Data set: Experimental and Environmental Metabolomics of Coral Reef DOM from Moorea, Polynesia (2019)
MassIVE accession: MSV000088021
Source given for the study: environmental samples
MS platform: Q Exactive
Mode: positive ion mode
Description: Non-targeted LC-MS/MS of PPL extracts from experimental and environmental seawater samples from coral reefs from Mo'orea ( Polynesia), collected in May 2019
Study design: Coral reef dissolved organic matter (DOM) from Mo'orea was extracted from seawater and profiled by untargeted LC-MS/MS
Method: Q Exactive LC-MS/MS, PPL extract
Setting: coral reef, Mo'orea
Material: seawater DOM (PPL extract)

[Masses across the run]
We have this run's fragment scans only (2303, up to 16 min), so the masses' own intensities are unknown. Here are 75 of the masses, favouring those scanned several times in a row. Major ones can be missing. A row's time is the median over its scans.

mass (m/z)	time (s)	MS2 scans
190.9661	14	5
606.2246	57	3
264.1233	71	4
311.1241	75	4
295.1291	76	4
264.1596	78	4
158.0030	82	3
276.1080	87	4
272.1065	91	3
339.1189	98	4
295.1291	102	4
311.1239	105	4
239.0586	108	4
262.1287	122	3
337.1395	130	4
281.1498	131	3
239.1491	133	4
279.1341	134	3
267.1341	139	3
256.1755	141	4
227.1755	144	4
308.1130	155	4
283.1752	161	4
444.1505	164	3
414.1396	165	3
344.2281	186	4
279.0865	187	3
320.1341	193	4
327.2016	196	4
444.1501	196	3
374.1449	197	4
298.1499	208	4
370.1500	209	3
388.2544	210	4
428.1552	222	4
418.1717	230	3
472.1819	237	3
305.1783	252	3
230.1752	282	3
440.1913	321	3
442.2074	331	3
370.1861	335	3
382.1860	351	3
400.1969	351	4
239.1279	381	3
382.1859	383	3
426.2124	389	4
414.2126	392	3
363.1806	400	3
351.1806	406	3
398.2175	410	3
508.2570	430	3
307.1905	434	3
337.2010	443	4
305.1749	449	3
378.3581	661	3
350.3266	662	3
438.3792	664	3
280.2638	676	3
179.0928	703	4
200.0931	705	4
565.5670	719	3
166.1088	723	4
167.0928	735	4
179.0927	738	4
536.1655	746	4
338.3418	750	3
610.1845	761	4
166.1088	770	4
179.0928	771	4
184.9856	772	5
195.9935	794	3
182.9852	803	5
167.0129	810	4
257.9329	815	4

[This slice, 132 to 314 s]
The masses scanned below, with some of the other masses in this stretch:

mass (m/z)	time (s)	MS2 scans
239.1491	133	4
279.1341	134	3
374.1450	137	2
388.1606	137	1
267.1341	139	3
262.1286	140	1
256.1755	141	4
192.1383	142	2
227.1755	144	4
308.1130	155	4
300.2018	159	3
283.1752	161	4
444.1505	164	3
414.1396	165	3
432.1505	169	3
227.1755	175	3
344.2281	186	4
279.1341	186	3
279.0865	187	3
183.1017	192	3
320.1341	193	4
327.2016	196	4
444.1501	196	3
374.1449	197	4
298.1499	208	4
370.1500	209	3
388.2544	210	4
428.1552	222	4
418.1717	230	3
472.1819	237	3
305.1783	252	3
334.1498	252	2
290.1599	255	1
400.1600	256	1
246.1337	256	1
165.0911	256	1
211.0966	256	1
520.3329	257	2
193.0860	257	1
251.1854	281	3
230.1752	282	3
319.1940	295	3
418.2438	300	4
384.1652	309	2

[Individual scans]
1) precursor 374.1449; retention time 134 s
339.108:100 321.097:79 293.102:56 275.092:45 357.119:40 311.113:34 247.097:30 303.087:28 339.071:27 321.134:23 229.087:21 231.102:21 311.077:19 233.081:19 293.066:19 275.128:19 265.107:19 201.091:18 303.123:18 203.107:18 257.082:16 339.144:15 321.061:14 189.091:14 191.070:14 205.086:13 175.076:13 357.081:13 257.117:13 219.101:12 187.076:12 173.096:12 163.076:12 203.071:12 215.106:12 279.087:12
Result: C16H24NO9+; most likely C16H20O9 as [M+NH4]+. No structure assigned.
Peak formulas, by exact mass: 357.119 C16H21O9+ loss of NH3; 339.108 C16H19O8+ loss of H2O + NH3; 321.097 C16H17O7+ loss of 2 H2O + NH3; 311.113 C15H19O7+ loss of CH5NO2; 311.077 C14H15O8+; 303.087 C16H15O6+; 293.102 C15H17O6+; 293.066 C14H13O7+; 279.087 C14H15O6+; 275.092 C15H15O5+; 265.107 C14H17O5+; 257.082 C15H13O4+; 247.097 C14H15O4+; 233.081 C13H13O4+; 231.102 C14H15O3+; 229.087 C14H13O3+; 219.101 C13H15O3+; 215.106 C14H15O2+; 205.086 C12H13O3+; 203.107 C13H15O2+; 203.071 C12H11O3+; 201.091 C13H13O2+; 191.070 C11H11O3+; 189.091 C12H13O2+; 187.076 C12H11O2+; 175.076 C11H11O2+; 173.096 C12H13O+; 163.076 C10H11O2+

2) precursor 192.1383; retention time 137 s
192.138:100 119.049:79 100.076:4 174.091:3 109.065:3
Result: Composition C12H18NO+; not identified further. Likely class: Benzene and substituted derivatives.
Peak formulas, by exact mass: 192.138 C12H18NO+ precursor; 119.049 C8H7O+ loss of C4H11N; 100.076 C5H10NO+ loss of C7H8

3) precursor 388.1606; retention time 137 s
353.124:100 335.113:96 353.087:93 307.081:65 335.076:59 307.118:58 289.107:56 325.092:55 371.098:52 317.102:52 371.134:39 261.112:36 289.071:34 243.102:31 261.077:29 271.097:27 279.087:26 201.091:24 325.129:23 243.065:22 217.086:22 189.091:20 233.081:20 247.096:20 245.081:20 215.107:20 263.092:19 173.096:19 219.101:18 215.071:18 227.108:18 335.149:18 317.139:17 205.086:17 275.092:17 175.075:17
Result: C17H26NO9+; most likely C17H22O9 as [M+NH4]+. No structure assigned.
Peak formulas, by exact mass: 371.134 C17H23O9+ loss of NH3; 353.124 C17H21O8+ loss of H2O + NH3; 335.113 C17H19O7+ loss of 2 H2O + NH3; 325.129 C16H21O7+ loss of CH5NO2; 325.092 C15H17O8+; 317.102 C17H17O6+; 307.118 C16H19O6+; 307.081 C15H15O7+; 289.107 C16H17O5+; 289.071 C15H13O6+; 279.087 C14H15O6+; 275.092 C15H15O5+; 271.097 C16H15O4+; 263.092 C14H15O5+; 261.112 C15H17O4+; 261.077 C14H13O5+; 247.096 C14H15O4+; 245.081 C14H13O4+; 243.102 C15H15O3+; 243.065 C14H11O4+; 227.108 C15H15O2+; 219.101 C13H15O3+; 215.107 C14H15O2+; 205.086 C12H13O3+; 201.091 C13H13O2+; 189.091 C12H13O2+; 175.075 C11H11O2+; 173.096 C12H13O+

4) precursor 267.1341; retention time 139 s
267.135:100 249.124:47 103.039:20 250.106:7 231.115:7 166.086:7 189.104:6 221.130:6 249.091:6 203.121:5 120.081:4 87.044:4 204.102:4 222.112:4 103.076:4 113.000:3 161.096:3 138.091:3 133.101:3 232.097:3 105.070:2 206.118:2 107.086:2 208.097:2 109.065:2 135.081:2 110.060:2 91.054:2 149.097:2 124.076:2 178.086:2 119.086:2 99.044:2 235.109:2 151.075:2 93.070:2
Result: Composition C13H19N2O4+; not identified further.
Peak formulas, by exact mass: 267.135 C13H19N2O4+ precursor; 249.124 C13H17N2O3+ loss of H2O; 232.097 C13H14NO3+ loss of H2O + NH3; 222.112 C12H16NO3+ loss of CH3NO; 208.097 C11H14NO3+ loss of C2H5NO; 206.118 C12H16NO2+ loss of CH3NO2; 204.102 C12H14NO2+ loss of CH5NO2; 178.086 C10H12NO2+ loss of C3H7NO2; 166.086 C9H12NO2+; 161.096 C11H13O+; 149.097 C10H13O+; 138.091 C8H12NO+; 135.081 C9H11O+; 133.101 C10H13+; 124.076 C7H10NO+; 120.081 C8H10N+; 110.060 C6H8NO+; 109.065 C7H9O+; 107.086 C8H11+; 105.070 C8H9+; 103.076 C5H11O2+; 103.039 C4H7O3+; 91.054 C7H7+; 87.044 C4H7O2+

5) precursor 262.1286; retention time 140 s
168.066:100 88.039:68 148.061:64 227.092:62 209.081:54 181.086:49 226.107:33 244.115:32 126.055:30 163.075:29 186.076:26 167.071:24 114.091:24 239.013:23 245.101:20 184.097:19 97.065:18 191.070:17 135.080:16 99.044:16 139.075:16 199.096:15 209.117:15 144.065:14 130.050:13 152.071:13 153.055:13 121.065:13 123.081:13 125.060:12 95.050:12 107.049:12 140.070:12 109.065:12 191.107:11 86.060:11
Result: C11H20NO6+; most likely C11H19NO6 as [M+H]+. No structure assigned.
Peak formulas, by exact mass: 245.101 C11H17O6+ loss of NH3; 227.092 C11H15O5+ loss of H2O + NH3; 226.107 C11H16NO4+ loss of 2 H2O; 209.081 C11H13O4+ loss of 2 H2O + NH3; 199.096 C10H15O4+ loss of CH5NO2; 191.070 C11H11O3+; 186.076 C8H12NO4+ loss of C3H8O2; 184.097 C9H14NO3+ loss of C2H6O3; 181.086 C10H13O3+; 168.066 C8H10NO3+; 167.071 C9H11O3+; 163.075 C10H11O2+; 153.055 C8H9O3+; 152.071 C8H10NO2+; 148.061 C5H10NO4+; 144.065 C6H10NO3+; 140.070 C7H10NO2+; 139.075 C8H11O2+; 135.080 C9H11O+; 130.050 C5H8NO3+; 126.055 C6H8NO2+; 125.060 C7H9O2+; 123.081 C8H11O+; 121.065 C8H9O+; 114.091 C6H12NO+; 109.065 C7H9O+; 107.049 C7H7O+; 99.044 C5H7O2+; 97.065 C6H9O+; 95.050 C6H7O+; 88.039 C3H6NO2+; 86.060 C4H8NO+

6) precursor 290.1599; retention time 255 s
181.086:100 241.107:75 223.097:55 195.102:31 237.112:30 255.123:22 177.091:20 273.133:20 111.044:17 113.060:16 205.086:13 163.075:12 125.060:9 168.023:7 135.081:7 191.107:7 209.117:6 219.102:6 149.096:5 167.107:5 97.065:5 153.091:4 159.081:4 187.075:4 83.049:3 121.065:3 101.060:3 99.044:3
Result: Composition C13H24NO6+; not identified further.
Peak formulas, by exact mass: 273.133 C13H21O6+ loss of NH3; 255.123 C13H19O5+ loss of H2O + NH3; 241.107 C12H17O5+; 237.112 C13H17O4+ loss of 2 H2O + NH3; 223.097 C12H15O4+; 219.102 C13H15O3+; 209.117 C12H17O3+; 205.086 C12H13O3+; 195.102 C11H15O3+; 191.107 C12H15O2+; 187.075 C12H11O2+; 181.086 C10H13O3+; 177.091 C11H13O2+; 167.107 C10H15O2+; 163.075 C10H11O2+; 159.081 C11H11O+; 153.091 C9H13O2+; 149.096 C10H13O+; 135.081 C9H11O+; 125.060 C7H9O2+; 113.060 C6H9O2+; 111.044 C6H7O2+; 97.065 C6H9O+

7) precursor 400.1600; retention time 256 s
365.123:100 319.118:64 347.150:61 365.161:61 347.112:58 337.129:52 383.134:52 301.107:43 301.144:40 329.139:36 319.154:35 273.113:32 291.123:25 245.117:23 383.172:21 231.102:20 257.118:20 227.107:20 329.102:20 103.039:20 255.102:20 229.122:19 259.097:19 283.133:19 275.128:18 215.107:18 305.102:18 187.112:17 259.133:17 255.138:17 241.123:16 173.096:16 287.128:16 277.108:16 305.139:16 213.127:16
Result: C18H26NO9+; most likely C18H22O9 as [M+NH4]+. No structure assigned.
Peak formulas, by exact mass: 383.134 C18H23O9+ loss of NH3; 365.123 C18H21O8+ loss of H2O + NH3; 347.112 C18H19O7+ loss of 2 H2O + NH3; 337.129 C17H21O7+ loss of CH5NO2; 329.102 C18H17O6+; 319.118 C17H19O6+; 305.139 C17H21O5+ loss of CH5NO4; 305.102 C16H17O6+; 301.107 C17H17O5+; 291.123 C16H19O5+; 287.128 C17H19O4+; 277.108 C15H17O5+; 275.128 C16H19O4+; 273.113 C16H17O4+; 259.133 C16H19O3+; 259.097 C15H15O4+; 257.118 C16H17O3+; 255.138 C17H19O2+; 255.102 C16H15O3+; 245.117 C15H17O3+; 241.123 C16H17O2+; 231.102 C14H15O3+; 229.122 C15H17O2+; 227.107 C15H15O2+; 215.107 C14H15O2+; 213.127 C15H17O+; 187.112 C13H15O+; 173.096 C12H13O+; 103.039 C4H7O3+

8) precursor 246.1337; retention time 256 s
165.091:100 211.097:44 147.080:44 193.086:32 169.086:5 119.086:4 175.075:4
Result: C11H20NO5+; most likely C11H16O5 as [M+NH4]+. No structure assigned.
Peak formulas, by exact mass: 211.097 C11H15O4+ loss of H2O + NH3; 193.086 C11H13O3+ loss of 2 H2O + NH3; 169.086 C9H13O3+ loss of C2H7NO2; 165.091 C10H13O2+; 147.080 C10H11O+

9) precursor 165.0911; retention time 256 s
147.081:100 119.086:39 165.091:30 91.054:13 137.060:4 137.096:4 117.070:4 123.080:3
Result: Composition C10H13O2+; not identified further.
Peak formulas, by exact mass: 165.091 C10H13O2+ precursor; 147.081 C10H11O+ loss of H2O; 119.086 C9H11+ loss of CH2O2; 91.054 C7H7+ loss of C3H6O2

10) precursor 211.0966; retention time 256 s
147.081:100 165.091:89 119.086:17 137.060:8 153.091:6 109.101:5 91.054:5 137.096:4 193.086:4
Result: Comes out with scan 8, and the two masses fit one molecule, C11H16O5, as [M+NH4]+ there and [M+H-H2O]+ here. That would make the ion C11H15O4+.
Peak formulas, by exact mass: 165.091 C10H13O2+ loss of CH2O2; 153.091 C9H13O2+ loss of C2H2O2; 147.081 C10H11O+ loss of CH2O2 + H2O; 137.096 C9H13O+ loss of C2H2O3; 137.060 C8H9O2+ loss of C3H6O2; 119.086 C9H11+ loss of C2H4O4; 109.101 C8H13+; 91.054 C7H7+

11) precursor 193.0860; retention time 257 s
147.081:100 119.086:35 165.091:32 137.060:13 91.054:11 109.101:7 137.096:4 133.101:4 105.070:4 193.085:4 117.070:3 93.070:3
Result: Comes out with scan 8, and the two masses fit one molecule, C11H16O5, as [M+NH4]+ there and [M+H-2H2O]+ here. The ion is then C11H13O3+.
Peak formulas, by exact mass: 193.085 C11H13O3+ precursor; 165.091 C10H13O2+ loss of CO; 147.081 C10H11O+ loss of CH2O2; 137.096 C9H13O+ loss of C2O2; 137.060 C8H9O2+ loss of C3H4O; 119.086 C9H11+ loss of C2H2O3; 109.101 C8H13+ loss of C3O3; 91.054 C7H7+

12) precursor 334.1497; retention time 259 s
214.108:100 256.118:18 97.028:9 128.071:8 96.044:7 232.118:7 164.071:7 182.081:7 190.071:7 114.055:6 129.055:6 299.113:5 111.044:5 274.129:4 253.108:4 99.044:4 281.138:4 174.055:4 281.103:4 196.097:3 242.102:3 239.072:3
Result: Composition C14H24NO8+; not identified further.
Peak formulas, by exact mass: 299.113 C14H19O7+ loss of H2O + NH3; 274.129 C12H20NO6+ loss of C2H4O2; 256.118 C12H18NO5+ loss of C2H6O3; 253.108 C13H17O5+; 232.118 C10H18NO5+; 214.108 C10H16NO4+; 190.071 C7H12NO5+; 182.081 C9H12NO3+; 164.071 C9H10NO2+; 129.055 C6H9O3+; 128.071 C6H10NO2+; 114.055 C5H8NO2+; 111.044 C6H7O2+; 99.044 C5H7O2+; 97.028 C5H5O2+; 96.044 C5H6NO+

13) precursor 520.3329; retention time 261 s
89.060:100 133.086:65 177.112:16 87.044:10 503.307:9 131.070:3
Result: Neutral formula C22H46O12 ([M+NH4]+); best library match undecaethylene glycol, SMILES OCCOCCOCCOCCOCCOCCOCCOCCOCCOCCOCCO. Class: Organic oxygen compounds > Organooxygen compounds.
Peak formulas, by exact mass: 503.307 C22H47O12+ loss of NH3; 177.112 C8H17O4+ from *CCOCCOCCOCCO; 133.086 C6H13O3+ from *CCOCCOCCO; 131.070 C6H11O3+; 89.060 C4H9O2+ from *CCOCCO; 87.044 C4H7O2+

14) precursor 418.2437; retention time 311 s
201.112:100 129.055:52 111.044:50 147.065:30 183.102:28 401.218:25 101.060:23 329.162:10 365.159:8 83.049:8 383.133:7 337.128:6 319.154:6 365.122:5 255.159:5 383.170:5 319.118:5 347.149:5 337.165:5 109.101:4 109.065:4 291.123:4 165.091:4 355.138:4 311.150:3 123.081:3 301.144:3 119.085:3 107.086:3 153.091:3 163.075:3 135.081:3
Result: Composition C20H36NO8+; not identified further.
Peak formulas, by exact mass: 401.218 C20H33O8+ loss of NH3; 337.165 C18H25O6+; 319.154 C18H23O5+; 255.159 C14H23O4+; 201.112 C10H17O4+; 183.102 C10H15O3+; 147.065 C6H11O4+; 129.055 C6H9O3+; 111.044 C6H7O2+; 109.101 C8H13+; 101.060 C5H9O2+; 83.049 C5H7O+

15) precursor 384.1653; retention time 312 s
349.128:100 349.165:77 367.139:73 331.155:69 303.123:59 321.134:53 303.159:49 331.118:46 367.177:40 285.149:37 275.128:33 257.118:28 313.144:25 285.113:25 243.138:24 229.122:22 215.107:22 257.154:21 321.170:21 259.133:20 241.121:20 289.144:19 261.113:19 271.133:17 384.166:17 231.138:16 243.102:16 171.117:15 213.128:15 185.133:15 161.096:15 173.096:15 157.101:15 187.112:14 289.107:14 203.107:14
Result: C18H26NO8+; most likely C18H22O8 as [M+NH4]+. No structure assigned.
Peak formulas, by exact mass: 384.166 C18H26NO8+ precursor; 367.139 C18H23O8+ loss of NH3; 349.128 C18H21O7+ loss of H2O + NH3; 331.118 C18H19O6+ loss of 2 H2O + NH3; 321.134 C17H21O6+ loss of CH5NO2; 303.123 C17H19O5+; 289.144 C17H21O4+ loss of CH5NO4; 289.107 C16H17O5+; 285.113 C17H17O4+; 275.128 C16H19O4+; 271.133 C17H19O3+; 261.113 C15H17O4+; 259.133 C16H19O3+; 257.154 C17H21O2+; 257.118 C16H17O3+; 243.138 C16H19O2+; 243.102 C15H15O3+; 231.138 C15H19O2+; 229.122 C15H17O2+; 215.107 C14H15O2+; 213.128 C15H17O+; 203.107 C13H15O2+; 187.112 C13H15O+; 185.133 C14H17+; 173.096 C12H13O+; 171.117 C13H15+; 161.096 C11H13O+; 157.101 C12H13+

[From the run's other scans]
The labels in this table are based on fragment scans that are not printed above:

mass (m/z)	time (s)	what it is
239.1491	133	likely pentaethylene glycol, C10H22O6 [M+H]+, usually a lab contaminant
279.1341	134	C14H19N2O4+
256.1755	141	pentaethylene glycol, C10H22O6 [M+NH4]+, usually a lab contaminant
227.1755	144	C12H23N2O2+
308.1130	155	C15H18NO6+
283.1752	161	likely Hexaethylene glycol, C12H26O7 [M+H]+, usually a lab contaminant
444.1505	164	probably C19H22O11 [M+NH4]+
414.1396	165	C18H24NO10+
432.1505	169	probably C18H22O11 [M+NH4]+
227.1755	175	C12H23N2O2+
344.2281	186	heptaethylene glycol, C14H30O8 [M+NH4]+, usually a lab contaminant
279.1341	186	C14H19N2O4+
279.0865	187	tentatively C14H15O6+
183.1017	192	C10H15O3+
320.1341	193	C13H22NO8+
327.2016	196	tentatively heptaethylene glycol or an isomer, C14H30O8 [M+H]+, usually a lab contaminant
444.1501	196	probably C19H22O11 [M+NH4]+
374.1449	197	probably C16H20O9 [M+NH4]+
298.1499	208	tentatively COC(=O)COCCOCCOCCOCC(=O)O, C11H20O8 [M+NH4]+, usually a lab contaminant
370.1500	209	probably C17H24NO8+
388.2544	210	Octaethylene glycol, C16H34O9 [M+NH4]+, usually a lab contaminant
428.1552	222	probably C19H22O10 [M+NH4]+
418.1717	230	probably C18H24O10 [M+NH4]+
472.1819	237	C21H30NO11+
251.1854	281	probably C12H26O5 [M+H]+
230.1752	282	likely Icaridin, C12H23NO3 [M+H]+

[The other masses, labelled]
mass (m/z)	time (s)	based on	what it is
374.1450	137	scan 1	probably C16H20O9 [M+NH4]+
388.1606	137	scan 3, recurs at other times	probably C17H22O9 [M+NH4]+ (perhaps background, or a peak's tail)
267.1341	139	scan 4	C13H19N2O4+
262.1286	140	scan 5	probably C11H19NO6 [M+H]+
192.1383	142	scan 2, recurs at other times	C12H18NO+ (perhaps background, or a peak's tail)
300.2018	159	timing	probably [M+NH4]+ of the molecule that gives 283.1752 (likely Hexaethylene glycol), usually a lab contaminant
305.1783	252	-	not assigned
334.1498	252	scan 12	C14H24NO8+
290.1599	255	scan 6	C13H24NO6+
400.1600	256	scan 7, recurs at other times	probably C18H22O9 [M+NH4]+ (perhaps background, or a peak's tail)
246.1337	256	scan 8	probably C11H16O5 [M+NH4]+
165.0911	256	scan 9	C10H13O2+
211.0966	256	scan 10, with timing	probably [M+H-H2O]+ of the molecule that gives 246.1337 (C11H16O5)
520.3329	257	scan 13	putatively undecaethylene glycol, C22H46O12 [M+NH4]+, usually a lab contaminant
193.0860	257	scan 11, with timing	probably [M+H-2H2O]+ of the molecule that gives 246.1337 (C11H16O5)
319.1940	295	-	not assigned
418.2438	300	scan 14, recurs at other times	C20H36NO8+ (perhaps background, or a peak's tail)
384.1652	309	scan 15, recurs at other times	probably C18H22O8 [M+NH4]+ (perhaps background, or a peak's tail)

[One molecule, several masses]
- At 161 s, 2 masses probably come from one molecule, likely Hexaethylene glycol (C12H26O7), usually a lab contaminant: 283.1752 [M+H]+ and 300.2018 [M+NH4]+.
- At 256 s, 3 masses probably come from one molecule, C11H16O5: 246.1337 [M+NH4]+, 211.0966 [M+H-H2O]+ and 193.0860 [M+H-2H2O]+.